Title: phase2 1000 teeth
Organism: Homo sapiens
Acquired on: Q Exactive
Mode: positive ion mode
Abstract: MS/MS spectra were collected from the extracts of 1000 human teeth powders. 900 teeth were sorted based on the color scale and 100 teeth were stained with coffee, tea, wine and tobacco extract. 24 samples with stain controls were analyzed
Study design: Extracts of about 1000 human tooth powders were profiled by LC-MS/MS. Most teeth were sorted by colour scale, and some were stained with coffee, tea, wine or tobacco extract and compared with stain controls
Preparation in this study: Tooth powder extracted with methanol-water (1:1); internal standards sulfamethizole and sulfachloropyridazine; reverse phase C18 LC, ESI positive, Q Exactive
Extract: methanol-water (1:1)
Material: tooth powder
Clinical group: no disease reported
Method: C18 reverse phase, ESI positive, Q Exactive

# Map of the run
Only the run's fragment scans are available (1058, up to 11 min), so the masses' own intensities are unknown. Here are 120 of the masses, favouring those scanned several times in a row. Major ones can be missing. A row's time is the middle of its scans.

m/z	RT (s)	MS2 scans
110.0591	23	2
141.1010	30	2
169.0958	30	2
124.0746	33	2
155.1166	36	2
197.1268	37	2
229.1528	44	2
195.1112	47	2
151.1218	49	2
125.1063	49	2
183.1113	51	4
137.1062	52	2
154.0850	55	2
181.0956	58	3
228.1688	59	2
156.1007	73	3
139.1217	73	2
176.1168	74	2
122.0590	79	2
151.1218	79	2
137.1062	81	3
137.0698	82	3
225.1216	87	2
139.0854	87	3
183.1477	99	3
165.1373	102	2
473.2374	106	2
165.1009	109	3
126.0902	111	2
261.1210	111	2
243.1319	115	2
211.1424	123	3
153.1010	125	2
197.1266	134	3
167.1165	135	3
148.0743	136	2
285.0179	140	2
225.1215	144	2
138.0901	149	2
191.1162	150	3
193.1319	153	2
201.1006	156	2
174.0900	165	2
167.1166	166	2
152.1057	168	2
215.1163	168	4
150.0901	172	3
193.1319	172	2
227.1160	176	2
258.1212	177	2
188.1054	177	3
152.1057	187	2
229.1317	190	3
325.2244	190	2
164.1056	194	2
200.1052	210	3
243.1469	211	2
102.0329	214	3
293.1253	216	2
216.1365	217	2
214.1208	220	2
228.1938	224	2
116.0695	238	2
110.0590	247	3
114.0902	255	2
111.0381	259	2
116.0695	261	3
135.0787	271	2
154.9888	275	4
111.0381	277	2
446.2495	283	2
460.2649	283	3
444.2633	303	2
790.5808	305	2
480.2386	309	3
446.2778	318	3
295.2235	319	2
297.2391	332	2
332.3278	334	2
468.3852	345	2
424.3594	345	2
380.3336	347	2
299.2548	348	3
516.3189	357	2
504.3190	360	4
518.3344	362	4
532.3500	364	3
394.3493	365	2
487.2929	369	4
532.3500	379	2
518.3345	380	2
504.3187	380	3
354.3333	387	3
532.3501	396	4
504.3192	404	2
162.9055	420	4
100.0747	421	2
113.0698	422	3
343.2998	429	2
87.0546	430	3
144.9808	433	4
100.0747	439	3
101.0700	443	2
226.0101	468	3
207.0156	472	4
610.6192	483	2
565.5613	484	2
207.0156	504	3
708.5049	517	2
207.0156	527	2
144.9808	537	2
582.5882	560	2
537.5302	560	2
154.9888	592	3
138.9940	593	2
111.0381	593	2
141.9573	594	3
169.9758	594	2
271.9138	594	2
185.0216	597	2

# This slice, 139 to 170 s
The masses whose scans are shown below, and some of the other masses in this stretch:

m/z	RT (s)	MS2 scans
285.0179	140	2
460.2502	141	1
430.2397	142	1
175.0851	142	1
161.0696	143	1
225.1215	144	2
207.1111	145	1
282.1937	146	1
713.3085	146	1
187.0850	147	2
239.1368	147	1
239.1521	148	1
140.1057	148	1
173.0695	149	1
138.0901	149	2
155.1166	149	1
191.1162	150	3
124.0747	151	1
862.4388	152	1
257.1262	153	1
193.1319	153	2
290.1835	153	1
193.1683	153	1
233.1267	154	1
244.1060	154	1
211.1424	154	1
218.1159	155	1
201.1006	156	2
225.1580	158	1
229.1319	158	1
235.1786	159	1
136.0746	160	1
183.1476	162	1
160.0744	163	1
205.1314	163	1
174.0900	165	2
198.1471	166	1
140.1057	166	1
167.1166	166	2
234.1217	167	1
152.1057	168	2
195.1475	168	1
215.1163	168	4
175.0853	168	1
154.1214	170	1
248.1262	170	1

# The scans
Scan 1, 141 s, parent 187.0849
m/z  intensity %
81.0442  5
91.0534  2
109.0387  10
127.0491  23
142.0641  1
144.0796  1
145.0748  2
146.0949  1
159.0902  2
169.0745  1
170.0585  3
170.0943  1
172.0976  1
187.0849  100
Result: Likely formula C11H10N2O ([M+H]+, ion C11H11N2O+).

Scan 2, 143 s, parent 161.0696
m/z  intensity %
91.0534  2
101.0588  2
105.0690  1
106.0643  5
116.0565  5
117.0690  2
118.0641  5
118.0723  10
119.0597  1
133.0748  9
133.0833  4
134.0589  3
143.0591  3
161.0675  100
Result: Likely formula C9H8N2O ([M+H]+, ion C9H9N2O+). (p = 0.86).
Peak assignments: 91.0534 C7H7+ (C2H2N2O lost) | 105.0690 C8H9+ (CN2O lost) | 106.0643 C7H8N+ (C2HNO lost) | 118.0641 C8H8N+ (HNCO lost) | 119.0597 C7H7N2+ (C2H2O lost) | 133.0748 C8H9N2+ (CO lost) | 134.0589 C8H8NO+ (HCN lost) | 143.0591 C9H7N2+ (H2O lost)
Chance of each structure for C9H8N2O [M+H]+: 5-methyl-1H-1,6-naphthyridin-2-one, Cc1nccc2[nH]c(=O)ccc12, p=0.07 | N-(1H-indol-3-yl)formamide, O=CNc1c[nH]c2ccccc12, p=0.03 | none of these, p=0.90

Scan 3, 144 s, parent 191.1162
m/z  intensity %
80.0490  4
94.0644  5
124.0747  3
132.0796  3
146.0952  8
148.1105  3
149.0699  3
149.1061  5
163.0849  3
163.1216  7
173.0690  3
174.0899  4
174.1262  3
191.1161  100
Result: Ion formula C11H15N2O+; adduct and structure open. (p = 0.94).
Peak assignments: 80.0490 C5H6N+ | 94.0644 C6H8N+ (C5H7NO lost) | 124.0747 C7H10NO+ (C4H5N lost) | 132.0796 C9H10N+ (C2H5NO lost) | 146.0952 C10H12N+ (CH3NO lost) | 148.1105 C10H14N+ (HNCO lost) | 149.0699 C8H9N2O+ (C3H6 lost) | 149.1061 C9H13N2+ (C2H2O lost) | 163.0849 C9H11N2O+ (C2H4 lost) | 163.1216 C10H15N2+ (CO lost) | 174.0899 C11H12NO+ (NH3 lost) | 191.1161 C11H15N2O+ (precursor)

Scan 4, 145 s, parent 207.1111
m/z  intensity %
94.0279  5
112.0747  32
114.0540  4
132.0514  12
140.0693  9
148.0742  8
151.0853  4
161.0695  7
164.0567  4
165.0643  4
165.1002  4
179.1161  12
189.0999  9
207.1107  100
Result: Ion formula C11H15N2O2+; adduct and structure open. (p = 0.98).
Peak assignments: 94.0279 C5H4NO+ | 112.0747 C6H10NO+ (C5H5NO lost) | 114.0540 C5H8NO2+ (C6H7N lost) | 140.0693 C7H10NO2+ (C4H5N lost) | 148.0742 C9H10NO+ (C2H5NO lost) | 151.0853 C8H11N2O+ (C3H4O lost) | 161.0695 C9H9N2O+ (C2H6O lost) | 164.0567 C8H8N2O2+• | 165.0643 C8H9N2O2+ (C3H6 lost) | 165.1002 C9H13N2O+ (C2H2O lost) | 179.1161 C10H15N2O+ (CO lost) | 189.0999 C11H13N2O+ (H2O lost) | 207.1107 C11H15N2O2+ (precursor)

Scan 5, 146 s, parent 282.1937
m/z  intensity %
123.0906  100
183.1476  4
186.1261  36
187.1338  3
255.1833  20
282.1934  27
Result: Ion formula C18H24N3+; adduct and structure open. A better scan would help confirm this. (p = 0.93).
Peak assignments: 123.0906 C7H11N2+ | 186.1261 C13H16N+ (C5H8N2 lost) | 255.1833 C17H23N2+ (HCN lost) | 282.1934 C18H24N3+ (precursor)

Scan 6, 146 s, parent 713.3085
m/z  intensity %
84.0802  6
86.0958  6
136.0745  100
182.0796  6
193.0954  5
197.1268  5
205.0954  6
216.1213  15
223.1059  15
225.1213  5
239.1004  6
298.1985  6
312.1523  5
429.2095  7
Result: Likely formula C34H44N6O11 ([M+H]+, ion C34H45N6O11+). (p = 0.89).
Peak assignments: 84.0802 C5H10N+ | 86.0958 C5H12N+ | 136.0745 C8H10NO+ | 182.0796 C9H12NO3+ | 193.0954 C10H13N2O2+ | 197.1268 C10H17N2O2+ | 205.0954 C11H13N2O2+ | 216.1213 C10H18NO4+ | 223.1059 C11H15N2O3+ | 225.1213 C11H17N2O3+ | 239.1004 C11H15N2O4+ | 298.1985 C16H28NO4+ | 312.1523 C14H22N3O5+
Chance of each structure for C34H44N6O11 [M+H]+: CC(C)CC(NC(=O)C1CCC(=O)N1)C(=O)NC(CO)C(=O)NC(Cc1ccc(O)cc1)C(=O)NCC(=O)NC(Cc1ccc(O)cc1)C(=O)O (in silico), p=0.14 | CCC(C)C(NC(=O)C1CCC(=O)N1)C(=O)NC(CO)C(=O)NC(Cc1ccc(O)cc1)C(=O)NCC(=O)NC(Cc1ccc(O)cc1)C(=O)O (in silico), p=0.04 | none of these, p=0.82

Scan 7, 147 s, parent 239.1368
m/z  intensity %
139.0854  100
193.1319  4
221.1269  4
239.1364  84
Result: Likely formula C12H18N2O3 ([M+H]+, ion C12H19N2O3+). (p = 0.87).
Peak assignments: 139.0854 C7H11N2O+ | 193.1319 C11H17N2O+ (CH2O2 lost) | 239.1364 C12H19N2O3+ (precursor)

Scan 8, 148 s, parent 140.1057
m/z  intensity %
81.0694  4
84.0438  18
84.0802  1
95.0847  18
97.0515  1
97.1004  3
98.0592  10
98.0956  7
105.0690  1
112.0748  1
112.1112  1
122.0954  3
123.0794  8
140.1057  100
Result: Ion formula C8H14NO+; adduct and structure open. (p = 1.00).
Peak assignments: 81.0694 C6H9+ (C2H5NO lost) | 84.0438 C4H6NO+ (C4H8 lost) | 84.0802 C5H10N+ (C3H4O lost) | 95.0847 C7H11+ (CH3NO lost) | 97.1004 C7H13+ (HNCO lost) | 98.0592 C5H8NO+ (C3H6 lost) | 98.0956 C6H12N+ (C2H2O lost) | 112.0748 C6H10NO+ (C2H4 lost) | 112.1112 C7H14N+ (CO lost) | 122.0954 C8H12N+ (H2O lost) | 123.0794 C8H11O+ (NH3 lost) | 140.1057 C8H14NO+ (precursor)

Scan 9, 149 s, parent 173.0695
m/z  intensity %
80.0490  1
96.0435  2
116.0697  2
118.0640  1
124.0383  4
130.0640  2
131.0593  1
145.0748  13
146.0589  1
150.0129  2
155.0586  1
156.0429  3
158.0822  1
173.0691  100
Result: Likely formula C10H8N2O ([M+H]+, ion C10H9N2O+). (p = 0.98).
Peak assignments: 80.0490 C5H6N+ (C5H3NO lost) | 96.0435 C5H6NO+ (C5H3N lost) | 118.0640 C8H8N+ (C2HNO lost) | 130.0640 C9H8N+ (HNCO lost) | 131.0593 C8H7N2+ (C2H2O lost) | 145.0748 C9H9N2+ (CO lost) | 146.0589 C9H8NO+ (HCN lost) | 155.0586 C10H7N2+ (H2O lost) | 156.0429 C10H6NO+ (NH3 lost) | 173.0691 C10H9N2O+ (precursor)

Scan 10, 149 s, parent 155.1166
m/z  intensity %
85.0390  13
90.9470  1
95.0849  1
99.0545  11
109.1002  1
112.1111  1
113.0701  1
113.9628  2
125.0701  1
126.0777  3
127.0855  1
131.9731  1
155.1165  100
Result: Best ion formula, uncertain: C8H15N2O+. This ion alone may not settle the call. (p = 0.73).
Peak assignments: 85.0390 C3H5N2O+ (C5H10 lost) | 95.0849 C7H11+ (CH4N2O lost) | 99.0545 C4H7N2O+ (C4H8 lost) | 112.1111 C7H14N+ (HNCO lost) | 113.0701 C5H9N2O+ (C3H6 lost) | 125.0701 C6H9N2O+ (C2H6 lost) | 127.0855 C6H11N2O+ (C2H4 lost) | 155.1165 C8H15N2O+ (precursor)

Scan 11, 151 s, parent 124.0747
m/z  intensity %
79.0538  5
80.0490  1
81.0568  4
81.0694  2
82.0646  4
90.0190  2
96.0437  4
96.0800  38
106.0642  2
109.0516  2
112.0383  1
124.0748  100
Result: Ion formula C7H10NO+; adduct and structure open. (p = 0.99).
Peak assignments: 79.0538 C6H7+ (CH3NO lost) | 81.0694 C6H9+ (HNCO lost) | 82.0646 C5H8N+ (C2H2O lost) | 96.0437 C5H6NO+ (C2H4 lost) | 96.0800 C6H10N+ (CO lost) | 106.0642 C7H8N+ (H2O lost) | 124.0748 C7H10NO+ (precursor)

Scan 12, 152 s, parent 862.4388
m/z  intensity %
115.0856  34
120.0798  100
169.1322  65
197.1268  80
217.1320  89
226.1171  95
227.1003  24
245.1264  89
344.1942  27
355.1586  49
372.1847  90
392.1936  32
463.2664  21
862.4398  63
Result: Likely formula C43H59N9O10 ([M+H]+, ion C43H60N9O10+). (p = 0.94).
Peak assignments: 115.0856 C5H11N2O+ | 120.0798 C8H10N+ | 169.1322 C9H17N2O+ | 197.1268 C10H17N2O2+ | 217.1320 C13H17N2O+ | 226.1171 C10H16N3O3+ | 227.1003 C10H15N2O4+ | 245.1264 C14H17N2O2+ | 344.1942 C19H26N3O3+ | 392.1936 C23H26N3O3+ | 862.4398 C43H60N9O10+ (precursor)
Chance of each structure for C43H59N9O10 [M+H]+: CC(C)C(N)C(=O)N1CCCC1C(=O)NC(Cc1ccccc1)C(=O)NC(Cc1ccccc1)C(=O)N1CCCC1C(=O)NC(CCC(N)=O)C(=O)NC(CCC(N)=O)C(=O)O (in silico), p=0.21 | none of these, p=0.79

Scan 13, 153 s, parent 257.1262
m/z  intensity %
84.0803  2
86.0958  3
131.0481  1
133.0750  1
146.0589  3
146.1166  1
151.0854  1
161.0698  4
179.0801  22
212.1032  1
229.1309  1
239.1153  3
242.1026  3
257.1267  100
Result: Ion formula C15H17N2O2+; adduct and structure open. (p = 1.00).
Peak assignments: 84.0803 C5H10N+ | 86.0958 C5H12N+ | 131.0481 C9H7O+ | 133.0750 C8H9N2+ | 146.0589 C9H8NO+ | 151.0854 C8H11N2O+ | 161.0698 C9H9N2O+ (C6H8O lost) | 179.0801 C9H11N2O2+ (C6H6 lost) | 229.1309 C14H17N2O+ (CO lost) | 239.1153 C15H15N2O+ (H2O lost) | 242.1026 C14H14N2O2+• | 257.1267 C15H17N2O2+ (precursor)

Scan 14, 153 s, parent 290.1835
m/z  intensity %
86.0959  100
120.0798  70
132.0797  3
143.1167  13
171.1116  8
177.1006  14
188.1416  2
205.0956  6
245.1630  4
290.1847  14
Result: Best ion formula, uncertain: C16H24N3O2+. A better scan would help confirm this. (p = 0.66).
Peak assignments: 86.0959 C5H12N+ | 120.0798 C8H10N+ | 143.1167 C7H15N2O+ | 171.1116 C8H15N2O2+ | 177.1006 C10H13N2O+ | 205.0956 C11H13N2O2+ (C5H11N lost) | 290.1847 C16H24N3O2+ (precursor)

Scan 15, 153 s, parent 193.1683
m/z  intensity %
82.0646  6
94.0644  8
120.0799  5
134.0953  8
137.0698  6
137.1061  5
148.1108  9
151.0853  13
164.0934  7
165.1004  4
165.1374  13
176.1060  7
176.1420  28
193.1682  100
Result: Likely formula C12H20N2 ([M+H]+, ion C12H21N2+). (p = 0.84).
Peak assignments: 82.0646 C5H8N+ | 94.0644 C6H8N+ (C6H13N lost) | 120.0799 C8H10N+ (C4H11N lost) | 134.0953 C9H12N+ (C3H9N lost) | 137.1061 C8H13N2+ (C4H8 lost) | 148.1108 C10H14N+ (C2H7N lost) | 165.1374 C10H17N2+ (C2H4 lost) | 176.1420 C12H18N+ (NH3 lost) | 193.1682 C12H21N2+ (precursor)

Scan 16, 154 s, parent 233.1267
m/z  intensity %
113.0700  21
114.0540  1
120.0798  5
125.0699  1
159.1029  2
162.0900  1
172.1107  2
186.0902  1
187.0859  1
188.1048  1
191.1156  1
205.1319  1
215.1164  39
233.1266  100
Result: Likely formula C13H16N2O2 ([M+H]+, ion C13H17N2O2+). (p = 0.73).
Peak assignments: 113.0700 C5H9N2O+ | 120.0798 C8H10N+ | 172.1107 C12H14N+ (CH3NO2 lost) | 215.1164 C13H15N2O+ (H2O lost) | 233.1266 C13H17N2O2+ (precursor)

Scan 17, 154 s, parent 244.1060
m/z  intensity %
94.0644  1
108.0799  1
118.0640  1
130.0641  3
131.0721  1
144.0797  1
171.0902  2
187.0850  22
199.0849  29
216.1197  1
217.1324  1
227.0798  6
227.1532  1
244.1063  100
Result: Likely formula C13H13N3O2 ([M+H]+, ion C13H14N3O2+). (p = 0.76).
Peak assignments: 94.0644 C6H8N+ | 130.0641 C9H8N+ | 171.0902 C11H11N2+ (C2H3NO2 lost) | 187.0850 C11H11N2O+ (C2H3NO lost) | 199.0849 C12H11N2O+ (CH3NO lost) | 227.0798 C13H11N2O2+ (NH3 lost) | 244.1063 C13H14N3O2+ (precursor)

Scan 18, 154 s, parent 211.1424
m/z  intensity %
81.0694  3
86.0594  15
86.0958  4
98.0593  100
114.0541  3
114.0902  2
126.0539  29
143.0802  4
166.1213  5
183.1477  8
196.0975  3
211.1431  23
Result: Ion formula C11H19N2O2+; adduct and structure open. (p = 0.96). Likely class: Carboxylic acids and derivatives.
Peak assignments: 86.0594 C4H8NO+ | 86.0958 C5H12N+ | 98.0593 C5H8NO+ | 126.0539 C6H8NO2+ (C5H11N lost) | 143.0802 C6H11N2O2+ (C5H8 lost) | 166.1213 C10H16NO+ (CH3NO lost) | 183.1477 C10H19N2O+ (CO lost) | 211.1431 C11H19N2O2+ (precursor)

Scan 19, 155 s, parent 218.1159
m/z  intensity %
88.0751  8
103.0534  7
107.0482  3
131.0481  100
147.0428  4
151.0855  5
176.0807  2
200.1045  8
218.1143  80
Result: Ion formula C13H16NO2+; adduct and structure open. (p = 1.00).
Peak assignments: 88.0751 C4H10NO+ | 103.0534 C8H7+ | 131.0481 C9H7O+ (C4H9NO lost) | 200.1045 C13H14NO+ (H2O lost) | 218.1143 C13H16NO2+ (precursor)

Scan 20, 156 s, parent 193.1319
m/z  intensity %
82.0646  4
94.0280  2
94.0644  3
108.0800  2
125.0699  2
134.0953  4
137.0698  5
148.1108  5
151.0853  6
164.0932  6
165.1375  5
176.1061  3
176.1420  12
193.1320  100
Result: Likely formula C11H16N2O ([M+H]+, ion C11H17N2O+). (p = 0.81).
Peak assignments: 82.0646 C5H8N+ | 94.0280 C5H4NO+ (C6H13N lost) | 94.0644 C6H8N+ (C5H9NO lost) | 108.0800 C7H10N+ (C4H7NO lost) | 125.0699 C6H9N2O+ (C5H8 lost) | 134.0953 C9H12N+ (C2H5NO lost) | 137.0698 C7H9N2O+ (C4H8 lost) | 148.1108 C10H14N+ (CH3NO lost) | 151.0853 C8H11N2O+ (C3H6 lost) | 164.0932 C9H12N2O+• | 165.1375 C10H17N2+ (CO lost) | 176.1061 C11H14NO+ (NH3 lost) | 193.1320 C11H17N2O+ (precursor)

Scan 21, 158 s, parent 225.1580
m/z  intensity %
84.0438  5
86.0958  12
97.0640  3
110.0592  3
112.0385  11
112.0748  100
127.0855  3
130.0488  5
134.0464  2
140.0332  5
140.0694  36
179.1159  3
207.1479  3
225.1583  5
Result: Ion formula C12H21N2O2+; adduct and structure open. (p = 0.99).
Peak assignments: 84.0438 C4H6NO+ | 86.0958 C5H12N+ | 112.0385 C5H6NO2+ | 112.0748 C6H10NO+ | 140.0694 C7H10NO2+ (C5H11N lost) | 225.1583 C12H21N2O2+ (precursor)

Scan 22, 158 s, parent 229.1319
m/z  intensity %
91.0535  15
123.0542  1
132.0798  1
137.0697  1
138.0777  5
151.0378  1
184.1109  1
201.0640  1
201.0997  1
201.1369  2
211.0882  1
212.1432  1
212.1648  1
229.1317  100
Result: Ion formula C14H17N2O+; adduct and structure open. (p = 0.99).
Peak assignments: 91.0535 C7H7+ | 123.0542 C6H7N2O+ | 132.0798 C9H10N+ (C5H7NO lost) | 137.0697 C7H9N2O+ (C7H8 lost) | 138.0777 C7H10N2O+• | 184.1109 C13H14N+ (CH3NO lost) | 201.0997 C12H13N2O+ (C2H4 lost) | 201.1369 C13H17N2+ (CO lost) | 229.1317 C14H17N2O+ (precursor)

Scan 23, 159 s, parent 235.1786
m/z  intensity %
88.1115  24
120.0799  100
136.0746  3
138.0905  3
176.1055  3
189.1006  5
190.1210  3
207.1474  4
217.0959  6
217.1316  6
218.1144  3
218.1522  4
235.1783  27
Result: Likely formula C14H22N2O ([M+H]+, ion C14H23N2O+). (p = 0.96). Likely class: Carboxylic acids and derivatives.
Peak assignments: 88.1115 C5H14N+ | 120.0799 C8H10N+ | 207.1474 C12H19N2O+ (C2H4 lost) | 235.1783 C14H23N2O+ (precursor)

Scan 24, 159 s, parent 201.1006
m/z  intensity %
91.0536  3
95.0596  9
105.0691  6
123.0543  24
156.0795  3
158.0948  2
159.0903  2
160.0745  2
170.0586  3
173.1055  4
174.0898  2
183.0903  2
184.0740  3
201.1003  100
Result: Ion formula C12H13N2O+; adduct and structure open. (p = 0.99).
Peak assignments: 91.0536 C7H7+ | 95.0596 C5H7N2+ | 105.0691 C8H9+ (C4H4N2O lost) | 123.0543 C6H7N2O+ (C6H6 lost) | 156.0795 C11H10N+ (CH3NO lost) | 158.0948 C11H12N+ (HNCO lost) | 159.0903 C10H11N2+ (C2H2O lost) | 160.0745 C10H10NO+ (C2H3N lost) | 170.0586 C11H8NO+ (CH5N lost) | 173.1055 C11H13N2+ (CO lost) | 174.0898 C11H12NO+ (HCN lost) | 183.0903 C12H11N2+ (H2O lost) | 201.1003 C12H13N2O+ (precursor)

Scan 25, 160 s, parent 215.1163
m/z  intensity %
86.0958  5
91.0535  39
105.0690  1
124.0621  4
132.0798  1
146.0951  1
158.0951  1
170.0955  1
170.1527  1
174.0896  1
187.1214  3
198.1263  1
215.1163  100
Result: Likely formula C13H14N2O ([M+H]+, ion C13H15N2O+). (p = 0.74).
Peak assignments: 91.0535 C7H7+ | 124.0621 C6H8N2O+• | 187.1214 C12H15N2+ (CO lost) | 215.1163 C13H15N2O+ (precursor)

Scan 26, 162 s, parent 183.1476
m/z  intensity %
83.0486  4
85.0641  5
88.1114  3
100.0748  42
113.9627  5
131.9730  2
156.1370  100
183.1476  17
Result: Likely formula C10H18N2O ([M+H]+, ion C10H19N2O+). (p = 0.95).
Peak assignments: 85.0641 C5H9O+ (C5H10N2 lost) | 100.0748 C5H10NO+ (C5H9N lost) | 156.1370 C9H18NO+ (HCN lost) | 183.1476 C10H19N2O+ (precursor)

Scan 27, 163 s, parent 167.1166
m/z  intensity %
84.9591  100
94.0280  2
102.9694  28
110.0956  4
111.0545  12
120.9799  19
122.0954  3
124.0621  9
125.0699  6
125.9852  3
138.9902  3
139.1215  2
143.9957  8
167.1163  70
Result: Best ion formula, uncertain: C9H15N2O+. A better scan would help confirm this. Some main peaks are unassigned, so the spectrum may be mixed.

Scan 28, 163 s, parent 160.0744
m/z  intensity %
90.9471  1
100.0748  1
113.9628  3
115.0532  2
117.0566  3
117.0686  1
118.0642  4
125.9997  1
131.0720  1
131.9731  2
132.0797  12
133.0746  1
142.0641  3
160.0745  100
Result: Ion formula C10H10NO+; adduct and structure open. (p = 1.00).
Peak assignments: 115.0532 C9H7+ (CH3NO lost) | 117.0566 C8H7N+• | 117.0686 C9H9+ (HNCO lost) | 118.0642 C8H8N+ (C2H2O lost) | 131.0720 C9H9N+• | 132.0797 C9H10N+ (CO lost) | 142.0641 C10H8N+ (H2O lost) | 160.0745 C10H10NO+ (precursor)

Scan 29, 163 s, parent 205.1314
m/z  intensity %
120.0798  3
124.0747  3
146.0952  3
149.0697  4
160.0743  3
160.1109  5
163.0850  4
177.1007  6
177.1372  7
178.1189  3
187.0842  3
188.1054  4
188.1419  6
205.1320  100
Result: Likely formula C12H16N2O ([M+H]+, ion C12H17N2O+). (p = 0.73).
Peak assignments: 120.0798 C8H10N+ (C4H7NO lost) | 124.0747 C7H10NO+ (C5H7N lost) | 146.0952 C10H12N+ (C2H5NO lost) | 149.0697 C8H9N2O+ (C4H8 lost) | 160.0743 C10H10NO+ (C2H7N lost) | 160.1109 C11H14N+ (CH3NO lost) | 163.0850 C9H11N2O+ (C3H6 lost) | 177.1007 C10H13N2O+ (C2H4 lost) | 177.1372 C11H17N2+ (CO lost) | 188.1054 C12H14NO+ (NH3 lost) | 205.1320 C12H17N2O+ (precursor)

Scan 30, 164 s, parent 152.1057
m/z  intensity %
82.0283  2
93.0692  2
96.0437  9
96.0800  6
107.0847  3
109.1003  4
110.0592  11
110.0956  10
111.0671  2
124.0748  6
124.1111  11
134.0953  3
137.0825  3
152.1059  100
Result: Ion formula C9H14NO+; adduct and structure open. (p = 0.99).
Peak assignments: 82.0283 C4H4NO+ (C5H10 lost) | 93.0692 C7H9+ (C2H5NO lost) | 96.0437 C5H6NO+ (C4H8 lost) | 96.0800 C6H10N+ (C3H4O lost) | 107.0847 C8H11+ (CH3NO lost) | 109.1003 C8H13+ (HNCO lost) | 110.0592 C6H8NO+ (C3H6 lost) | 110.0956 C7H12N+ (C2H2O lost) | 124.0748 C7H10NO+ (C2H4 lost) | 124.1111 C8H14N+ (CO lost) | 134.0953 C9H12N+ (H2O lost) | 137.0825 C8H11NO+• | 152.1059 C9H14NO+ (precursor)

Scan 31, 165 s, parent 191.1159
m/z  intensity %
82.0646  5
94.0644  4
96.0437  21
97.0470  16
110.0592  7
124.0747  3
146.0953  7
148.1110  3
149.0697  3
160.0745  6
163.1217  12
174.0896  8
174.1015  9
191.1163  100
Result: Ion formula C11H15N2O+; adduct and structure open. (p = 0.98).
Peak assignments: 82.0646 C5H8N+ | 94.0644 C6H8N+ (C5H7NO lost) | 96.0437 C5H6NO+ (C6H9N lost) | 110.0592 C6H8NO+ (C5H7N lost) | 124.0747 C7H10NO+ (C4H5N lost) | 146.0953 C10H12N+ (CH3NO lost) | 148.1110 C10H14N+ (HNCO lost) | 149.0697 C8H9N2O+ (C3H6 lost) | 160.0745 C10H10NO+ (CH5N lost) | 163.1217 C10H15N2+ (CO lost) | 174.0896 C11H12NO+ (NH3 lost) | 191.1163 C11H15N2O+ (precursor)

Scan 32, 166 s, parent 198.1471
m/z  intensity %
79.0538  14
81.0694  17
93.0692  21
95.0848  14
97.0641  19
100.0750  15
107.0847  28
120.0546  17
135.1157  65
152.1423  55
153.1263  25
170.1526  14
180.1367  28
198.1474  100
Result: Ion formula C11H20NO2+; adduct and structure open. (p = 0.99).
Peak assignments: 79.0538 C6H7+ | 81.0694 C6H9+ | 93.0692 C7H9+ | 95.0848 C7H11+ | 97.0641 C6H9O+ | 100.0750 C5H10NO+ (C6H10O lost) | 107.0847 C8H11+ (C3H9NO2 lost) | 135.1157 C10H15+ (CH5NO2 lost) | 152.1423 C10H18N+ (CH2O2 lost) | 153.1263 C10H17O+ (CH3NO lost) | 170.1526 C10H20NO+ (CO lost) | 180.1367 C11H18NO+ (H2O lost) | 198.1474 C11H20NO2+ (precursor)

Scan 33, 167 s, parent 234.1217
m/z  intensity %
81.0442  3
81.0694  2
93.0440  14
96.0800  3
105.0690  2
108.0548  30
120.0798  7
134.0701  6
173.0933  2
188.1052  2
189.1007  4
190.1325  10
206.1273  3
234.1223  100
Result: Ion formula C12H16N3O2+; adduct and structure open. (p = 0.98).
Peak assignments: 81.0442 C4H5N2+ | 81.0694 C6H9+ | 93.0440 C5H5N2+ | 96.0800 C6H10N+ | 105.0690 C8H9+ | 108.0548 C5H6N3+ | 120.0798 C8H10N+ | 134.0701 C7H8N3+ | 189.1007 C11H13N2O+ (CH3NO lost) | 190.1325 C11H16N3+ (CO2 lost) | 206.1273 C11H16N3O+ (CO lost) | 234.1223 C12H16N3O2+ (precursor)

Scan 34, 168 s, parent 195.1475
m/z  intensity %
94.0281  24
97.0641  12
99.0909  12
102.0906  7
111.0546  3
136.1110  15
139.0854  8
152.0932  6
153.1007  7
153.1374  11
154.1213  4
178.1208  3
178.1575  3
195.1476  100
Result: Ion formula C11H19N2O+; adduct and structure open. (p = 0.96).
Peak assignments: 94.0281 C5H4NO+ | 97.0641 C6H9O+ (C5H10N2 lost) | 99.0909 C5H11N2+ (C6H8O lost) | 102.0906 C5H12NO+ (C6H7N lost) | 111.0546 C5H7N2O+ (C6H12 lost) | 136.1110 C9H14N+ (C2H5NO lost) | 139.0854 C7H11N2O+ (C4H8 lost) | 152.0932 C8H12N2O+• | 153.1007 C8H13N2O+ (C3H6 lost) | 153.1374 C9H17N2+ (C2H2O lost) | 154.1213 C9H16NO+ (C2H3N lost) | 178.1208 C11H16NO+ (NH3 lost) | 195.1476 C11H19N2O+ (precursor)

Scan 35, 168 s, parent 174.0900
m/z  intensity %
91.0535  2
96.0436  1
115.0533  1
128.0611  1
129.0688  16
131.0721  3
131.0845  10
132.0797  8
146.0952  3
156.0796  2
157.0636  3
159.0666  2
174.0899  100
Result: Ion formula C11H12NO+; adduct and structure open. (p = 1.00).
Peak assignments: 91.0535 C7H7+ (C4H5NO lost) | 96.0436 C5H6NO+ (C6H6 lost) | 115.0533 C9H7+ (C2H5NO lost) | 129.0688 C10H9+ (CH3NO lost) | 131.0845 C10H11+ (HNCO lost) | 132.0797 C9H10N+ (C2H2O lost) | 146.0952 C10H12N+ (CO lost) | 156.0796 C11H10N+ (H2O lost) | 157.0636 C11H9O+ (NH3 lost) | 159.0666 C10H9NO+• | 174.0899 C11H12NO+ (precursor)

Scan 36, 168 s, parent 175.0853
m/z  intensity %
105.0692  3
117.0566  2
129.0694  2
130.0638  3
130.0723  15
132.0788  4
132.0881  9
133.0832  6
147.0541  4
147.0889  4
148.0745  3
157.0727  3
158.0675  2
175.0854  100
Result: Mass differences fit HCN to 148.0745, C2H4 to 147.0541, HNCO to 132.0788, CH3NO to 130.0638. By mass alone: 130.0638 C9H8N+, 129.0694 C10H9+, 105.0692 C8H9+.

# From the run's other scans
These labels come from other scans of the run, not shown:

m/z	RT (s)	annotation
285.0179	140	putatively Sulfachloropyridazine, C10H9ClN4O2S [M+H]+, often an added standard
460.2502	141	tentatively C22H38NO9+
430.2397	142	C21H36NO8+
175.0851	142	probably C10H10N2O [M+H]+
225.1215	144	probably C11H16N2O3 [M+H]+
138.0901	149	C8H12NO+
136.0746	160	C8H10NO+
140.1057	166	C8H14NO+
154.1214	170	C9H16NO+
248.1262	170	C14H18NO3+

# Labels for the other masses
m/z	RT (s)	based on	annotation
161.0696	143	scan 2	probably C9H8N2O [M+H]+
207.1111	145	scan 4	C11H15N2O2+
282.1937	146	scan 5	probably C18H24N3+
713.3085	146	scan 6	probably C34H44N6O11 [M+H]+
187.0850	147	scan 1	probably C11H10N2O [M+H]+
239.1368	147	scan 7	probably C12H18N2O3 [M+H]+
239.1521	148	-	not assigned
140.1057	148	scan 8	C8H14NO+
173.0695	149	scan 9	probably C10H8N2O [M+H]+
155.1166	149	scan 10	tentatively C8H15N2O+
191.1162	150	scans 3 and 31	C11H15N2O+
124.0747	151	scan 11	C7H10NO+
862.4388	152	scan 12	probably C43H59N9O10 [M+H]+
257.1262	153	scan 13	C15H17N2O2+
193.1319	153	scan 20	probably C11H16N2O [M+H]+
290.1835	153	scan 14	tentatively C16H24N3O2+
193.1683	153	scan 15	probably C12H20N2 [M+H]+
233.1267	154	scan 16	probably C13H16N2O2 [M+H]+
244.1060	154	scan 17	probably C13H13N3O2 [M+H]+
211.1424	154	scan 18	C11H19N2O2+
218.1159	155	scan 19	C13H16NO2+
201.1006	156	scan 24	C12H13N2O+
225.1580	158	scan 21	C12H21N2O2+
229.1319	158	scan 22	C14H17N2O+
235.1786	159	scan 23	probably C14H22N2O [M+H]+
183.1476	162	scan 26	probably C10H18N2O [M+H]+
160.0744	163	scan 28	C10H10NO+
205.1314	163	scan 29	probably C12H16N2O [M+H]+
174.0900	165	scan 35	C11H12NO+
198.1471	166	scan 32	C11H20NO2+
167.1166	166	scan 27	tentatively C9H15N2O+ (the spectrum may be mixed)
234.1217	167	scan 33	C12H16N3O2+
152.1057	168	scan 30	C9H14NO+
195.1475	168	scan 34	C11H19N2O+
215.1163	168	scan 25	probably C13H14N2O [M+H]+
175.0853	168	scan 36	not assigned